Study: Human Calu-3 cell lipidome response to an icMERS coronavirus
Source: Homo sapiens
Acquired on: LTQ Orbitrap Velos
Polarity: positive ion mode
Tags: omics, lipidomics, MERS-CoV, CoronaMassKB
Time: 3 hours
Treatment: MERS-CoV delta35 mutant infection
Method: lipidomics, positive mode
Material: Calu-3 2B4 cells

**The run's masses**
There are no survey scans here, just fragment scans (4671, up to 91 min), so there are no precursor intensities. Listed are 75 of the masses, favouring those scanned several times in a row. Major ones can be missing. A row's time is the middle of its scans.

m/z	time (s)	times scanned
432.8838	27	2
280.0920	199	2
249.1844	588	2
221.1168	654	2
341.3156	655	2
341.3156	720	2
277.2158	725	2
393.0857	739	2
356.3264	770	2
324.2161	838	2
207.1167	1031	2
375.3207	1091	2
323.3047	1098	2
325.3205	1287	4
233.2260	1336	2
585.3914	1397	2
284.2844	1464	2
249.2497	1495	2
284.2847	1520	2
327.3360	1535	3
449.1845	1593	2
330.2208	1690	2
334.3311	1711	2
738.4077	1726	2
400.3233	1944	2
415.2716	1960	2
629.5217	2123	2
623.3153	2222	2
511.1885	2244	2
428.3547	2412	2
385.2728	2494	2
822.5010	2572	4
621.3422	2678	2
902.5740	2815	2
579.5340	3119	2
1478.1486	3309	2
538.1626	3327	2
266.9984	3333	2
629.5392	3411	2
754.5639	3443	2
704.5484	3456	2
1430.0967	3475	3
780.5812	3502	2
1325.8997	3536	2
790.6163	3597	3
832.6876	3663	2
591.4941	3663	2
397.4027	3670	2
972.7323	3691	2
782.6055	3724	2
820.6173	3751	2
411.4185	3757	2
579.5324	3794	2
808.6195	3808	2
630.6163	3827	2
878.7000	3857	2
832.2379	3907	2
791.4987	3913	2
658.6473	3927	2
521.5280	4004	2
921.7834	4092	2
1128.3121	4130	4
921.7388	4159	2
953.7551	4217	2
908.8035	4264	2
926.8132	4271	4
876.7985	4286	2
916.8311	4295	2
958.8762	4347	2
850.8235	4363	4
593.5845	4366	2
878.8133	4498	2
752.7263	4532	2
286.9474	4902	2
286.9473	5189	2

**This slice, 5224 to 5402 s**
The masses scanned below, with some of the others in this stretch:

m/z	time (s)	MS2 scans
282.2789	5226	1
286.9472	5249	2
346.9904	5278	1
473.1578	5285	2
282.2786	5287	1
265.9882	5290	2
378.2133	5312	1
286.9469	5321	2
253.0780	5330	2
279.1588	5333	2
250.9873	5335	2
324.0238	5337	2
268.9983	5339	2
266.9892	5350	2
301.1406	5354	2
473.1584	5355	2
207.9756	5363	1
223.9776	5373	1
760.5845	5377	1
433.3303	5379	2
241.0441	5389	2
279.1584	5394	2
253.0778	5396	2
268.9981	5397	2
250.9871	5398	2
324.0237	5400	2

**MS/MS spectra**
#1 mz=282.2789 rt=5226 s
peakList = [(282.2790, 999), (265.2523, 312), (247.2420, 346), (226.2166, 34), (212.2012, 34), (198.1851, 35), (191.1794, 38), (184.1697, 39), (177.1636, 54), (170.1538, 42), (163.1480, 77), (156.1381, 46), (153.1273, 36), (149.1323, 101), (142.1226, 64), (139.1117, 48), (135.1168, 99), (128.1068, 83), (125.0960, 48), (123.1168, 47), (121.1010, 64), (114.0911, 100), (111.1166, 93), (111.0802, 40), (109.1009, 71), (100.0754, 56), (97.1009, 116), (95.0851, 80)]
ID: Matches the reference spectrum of FA 18:1 amide: C18H35NO, ion [M+H]+.
Peak assignments:
282.2790 precursor
265.2523 C18H33O+ loss of NH3
247.2420 C18H31+ loss of H2O + NH3
226.2166 C14H28NO+ loss of C4H8
212.2012 C13H26NO+ loss of C5H10
198.1851 C12H24NO+ loss of C6H12
184.1697 C11H22NO+ loss of C7H14
170.1538 C10H20NO+ loss of C8H16
156.1381 C9H18NO+ loss of C9H18
153.1273 C10H17O+ loss of C8H19N
149.1323 C11H17+
142.1226 C8H16NO+ loss of C10H20
139.1117 C9H15O+ loss of C9H21N
135.1168 C10H15+
128.1068 C7H14NO+ loss of C11H22
125.0960 C8H13O+ loss of C10H23N
123.1168 C9H15+ loss of C9H21NO
121.1010 C9H13+
114.0911 C6H12NO+ loss of C12H24
111.1166 C8H15+ loss of C10H21NO
111.0802 C7H11O+ loss of C11H25N
109.1009 C8H13+ loss of C10H23NO
100.0754 C5H10NO+ loss of C13H26
97.1009 C7H13+ loss of C11H23NO
95.0851 C7H11+ loss of C11H25NO

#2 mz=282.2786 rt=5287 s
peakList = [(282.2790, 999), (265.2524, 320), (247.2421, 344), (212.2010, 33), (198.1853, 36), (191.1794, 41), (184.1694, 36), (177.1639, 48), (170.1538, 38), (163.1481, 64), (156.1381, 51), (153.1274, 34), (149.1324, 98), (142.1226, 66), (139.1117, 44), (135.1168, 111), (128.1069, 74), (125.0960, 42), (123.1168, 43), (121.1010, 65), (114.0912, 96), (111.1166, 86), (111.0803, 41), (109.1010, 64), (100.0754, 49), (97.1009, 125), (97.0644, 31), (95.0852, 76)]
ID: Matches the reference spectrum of FA 18:1 amide: C18H35NO, ion [M+H]+.
Peak assignments:
282.2790 precursor
265.2524 C18H33O+ loss of NH3
247.2421 C18H31+ loss of H2O + NH3
212.2010 C13H26NO+ loss of C5H10
198.1853 C12H24NO+ loss of C6H12
184.1694 C11H22NO+ loss of C7H14
170.1538 C10H20NO+ loss of C8H16
156.1381 C9H18NO+ loss of C9H18
153.1274 C10H17O+ loss of C8H19N
149.1324 C11H17+
142.1226 C8H16NO+ loss of C10H20
139.1117 C9H15O+ loss of C9H21N
135.1168 C10H15+
128.1069 C7H14NO+ loss of C11H22
125.0960 C8H13O+ loss of C10H23N
123.1168 C9H15+ loss of C9H21NO
121.1010 C9H13+
114.0912 C6H12NO+ loss of C12H24
111.1166 C8H15+ loss of C10H21NO
111.0803 C7H11O+ loss of C11H25N
109.1010 C8H13+ loss of C10H23NO
100.0754 C5H10NO+ loss of C13H26
97.1009 C7H13+ loss of C11H23NO
97.0644 C6H9O+ loss of C12H27N
95.0852 C7H11+ loss of C11H25NO

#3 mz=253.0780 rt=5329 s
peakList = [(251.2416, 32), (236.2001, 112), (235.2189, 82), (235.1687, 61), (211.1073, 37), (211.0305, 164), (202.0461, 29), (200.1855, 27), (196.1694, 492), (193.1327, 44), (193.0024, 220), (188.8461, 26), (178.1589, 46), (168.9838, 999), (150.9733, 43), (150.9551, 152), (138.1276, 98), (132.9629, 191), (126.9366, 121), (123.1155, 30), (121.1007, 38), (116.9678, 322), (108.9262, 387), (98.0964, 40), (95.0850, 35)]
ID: Losses from the precursor: C3H6 to 211.0305.

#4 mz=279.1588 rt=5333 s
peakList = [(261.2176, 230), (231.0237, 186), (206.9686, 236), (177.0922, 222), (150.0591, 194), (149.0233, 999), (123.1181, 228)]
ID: Likely formula C16H22O4 ([M+H]+, ion C16H23O4+).

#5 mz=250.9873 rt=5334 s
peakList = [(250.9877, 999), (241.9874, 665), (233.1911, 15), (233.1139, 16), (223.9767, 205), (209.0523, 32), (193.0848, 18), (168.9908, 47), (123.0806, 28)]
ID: Likely inorganic or metal-containing ion. (p = 0.80)

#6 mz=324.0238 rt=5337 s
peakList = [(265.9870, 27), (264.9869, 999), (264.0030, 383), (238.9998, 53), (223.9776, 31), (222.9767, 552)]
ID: Candidate ion formulas, none certain: C8H16KNO8P+ 0.63. The first would be C8H16NO8P as [M+K]+. Under C8H16KNO8P+: assigned product ions: 264.9869 C6H11KO7P+, 264.0030 C6H12KNO6P+, 222.9767 C4H9KO6P+. Losses from the precursor: C2H4O2 to 264.0030.

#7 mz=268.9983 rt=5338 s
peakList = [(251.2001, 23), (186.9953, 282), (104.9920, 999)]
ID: Likely salt cluster ion: C6H9O6Na4+. (p = 0.97)

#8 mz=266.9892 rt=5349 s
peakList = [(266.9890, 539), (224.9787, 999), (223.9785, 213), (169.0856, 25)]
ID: Likely inorganic or metal-containing ion. (p = 0.80)

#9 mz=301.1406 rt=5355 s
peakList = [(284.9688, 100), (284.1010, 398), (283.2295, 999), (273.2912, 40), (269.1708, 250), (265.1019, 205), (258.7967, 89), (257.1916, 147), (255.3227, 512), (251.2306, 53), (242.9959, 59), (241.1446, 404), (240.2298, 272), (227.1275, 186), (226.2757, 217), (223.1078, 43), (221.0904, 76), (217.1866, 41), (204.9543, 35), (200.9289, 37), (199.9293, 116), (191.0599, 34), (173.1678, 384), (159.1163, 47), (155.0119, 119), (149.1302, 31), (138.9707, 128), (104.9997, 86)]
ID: Ion formula probably C16H22NaO4+. Another ion of the same compound would help confirm this. Much of the strong signal is not assigned to this ion.

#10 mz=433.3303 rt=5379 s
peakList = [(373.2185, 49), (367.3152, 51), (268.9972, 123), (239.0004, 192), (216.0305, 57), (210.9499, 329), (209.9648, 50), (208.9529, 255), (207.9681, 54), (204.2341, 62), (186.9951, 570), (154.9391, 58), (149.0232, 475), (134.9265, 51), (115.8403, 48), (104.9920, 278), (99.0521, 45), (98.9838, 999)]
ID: Ion formula probably C27H45O4+. This scan alone may not settle the call. Much of the strong signal is not assigned to this ion.

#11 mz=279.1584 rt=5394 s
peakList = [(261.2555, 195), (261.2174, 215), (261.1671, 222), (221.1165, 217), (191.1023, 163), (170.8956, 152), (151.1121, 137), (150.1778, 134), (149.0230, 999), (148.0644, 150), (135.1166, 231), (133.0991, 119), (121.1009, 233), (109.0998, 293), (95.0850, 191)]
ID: Likely formula C16H22O4 ([M+H]+, ion C16H23O4+). (p = 0.88).
Peak assignments:
221.1165 C13H17O3+ loss of C3H6O
151.1121 C10H15O+ loss of C6H8O3
149.0230 C8H5O3+ loss of C8H18O
135.1166 C10H15+ loss of C6H8O4
121.1009 C9H13+ loss of C7H10O4
95.0850 C7H11+ loss of C9H12O4
Chance of each structure for C16H22O4 [M+H]+:
0.11 Dibutyl phthalate, CCCCOC(=O)c1ccccc1C(=O)OCCCC
0.04 Diisobutyl phthalate, CC(C)COC(=O)c1ccccc1C(=O)OCC(C)C
0.03 Octyl hydrogen phthalate, CCCCCCCCOC(=O)c1ccccc1C(=O)O
0.82 something else

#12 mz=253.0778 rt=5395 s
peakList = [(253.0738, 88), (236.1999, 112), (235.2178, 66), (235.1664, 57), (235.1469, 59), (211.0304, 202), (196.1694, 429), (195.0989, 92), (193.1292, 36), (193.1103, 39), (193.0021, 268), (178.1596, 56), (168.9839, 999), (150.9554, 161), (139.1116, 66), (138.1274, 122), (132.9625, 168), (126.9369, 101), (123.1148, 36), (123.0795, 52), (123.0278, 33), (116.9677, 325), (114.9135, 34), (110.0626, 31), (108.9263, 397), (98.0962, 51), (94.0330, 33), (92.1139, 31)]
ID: Losses from the precursor: C3H6 to 211.0304. Fragments with one fitting formula: 98.0962 C6H12N+.

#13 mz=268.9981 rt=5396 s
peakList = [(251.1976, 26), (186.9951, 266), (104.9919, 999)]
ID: Likely salt cluster ion: C6H9O6Na4+. (p = 0.97)

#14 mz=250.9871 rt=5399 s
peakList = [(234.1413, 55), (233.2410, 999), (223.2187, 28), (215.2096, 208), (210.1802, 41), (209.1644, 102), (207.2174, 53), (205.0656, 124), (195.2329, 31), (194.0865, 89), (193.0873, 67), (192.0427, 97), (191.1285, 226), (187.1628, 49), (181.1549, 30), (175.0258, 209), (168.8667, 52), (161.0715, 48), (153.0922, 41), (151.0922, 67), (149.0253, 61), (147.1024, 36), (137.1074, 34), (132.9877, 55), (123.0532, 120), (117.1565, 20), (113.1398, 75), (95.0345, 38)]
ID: Likely inorganic or metal-containing ion. This scan alone may not settle the call. (p = 0.78)

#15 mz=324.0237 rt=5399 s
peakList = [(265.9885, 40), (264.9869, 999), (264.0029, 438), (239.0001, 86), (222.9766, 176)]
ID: Candidate ion formulas, none certain: C8H16KNO8P+ 0.53. The first would be C8H16NO8P as [M+K]+. Under C8H16KNO8P+: assigned ions: 264.9869 C6H11KO7P+, 264.0029 C6H12KNO6P+, 222.9766 C4H9KO6P+. Losses from the precursor: C2H4O2 to 264.0029.

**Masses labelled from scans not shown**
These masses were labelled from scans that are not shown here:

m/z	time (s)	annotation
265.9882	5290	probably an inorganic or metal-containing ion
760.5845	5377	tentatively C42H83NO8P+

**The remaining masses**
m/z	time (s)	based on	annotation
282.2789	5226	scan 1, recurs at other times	putatively FA 18:1 amide, C18H35NO [M+H]+, usually a lab contaminant (perhaps background, or a peak's tail)
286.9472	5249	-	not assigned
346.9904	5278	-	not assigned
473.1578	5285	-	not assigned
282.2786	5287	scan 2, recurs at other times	putatively FA 18:1 amide, C18H35NO [M+H]+, usually a lab contaminant (perhaps background, or a peak's tail)
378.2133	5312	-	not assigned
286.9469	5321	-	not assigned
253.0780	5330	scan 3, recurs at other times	not assigned (perhaps background, or a peak's tail)
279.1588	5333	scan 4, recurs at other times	probably C16H22O4 [M+H]+ (perhaps background, or a peak's tail)
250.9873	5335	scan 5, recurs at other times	probably an inorganic or metal-containing ion (perhaps background, or a peak's tail)
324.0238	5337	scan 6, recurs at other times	not assigned (perhaps background, or a peak's tail)
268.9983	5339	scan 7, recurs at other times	probably a salt cluster ion (perhaps background, or a peak's tail)
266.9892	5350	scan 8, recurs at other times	probably an inorganic or metal-containing ion (perhaps background, or a peak's tail)
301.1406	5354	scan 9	tentatively C16H22NaO4+ (the spectrum may be mixed)
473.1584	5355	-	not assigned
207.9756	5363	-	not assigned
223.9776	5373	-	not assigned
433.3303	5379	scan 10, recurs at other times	tentatively C27H45O4+ (the spectrum may be mixed) (perhaps background, or a peak's tail)
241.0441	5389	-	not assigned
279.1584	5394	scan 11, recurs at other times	probably C16H22O4 [M+H]+ (perhaps background, or a peak's tail)
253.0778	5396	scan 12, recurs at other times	not assigned (perhaps background, or a peak's tail)
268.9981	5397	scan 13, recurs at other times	probably a salt cluster ion (perhaps background, or a peak's tail)
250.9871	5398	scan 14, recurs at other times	probably an inorganic or metal-containing ion (perhaps background, or a peak's tail)
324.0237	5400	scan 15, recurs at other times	not assigned (perhaps background, or a peak's tail)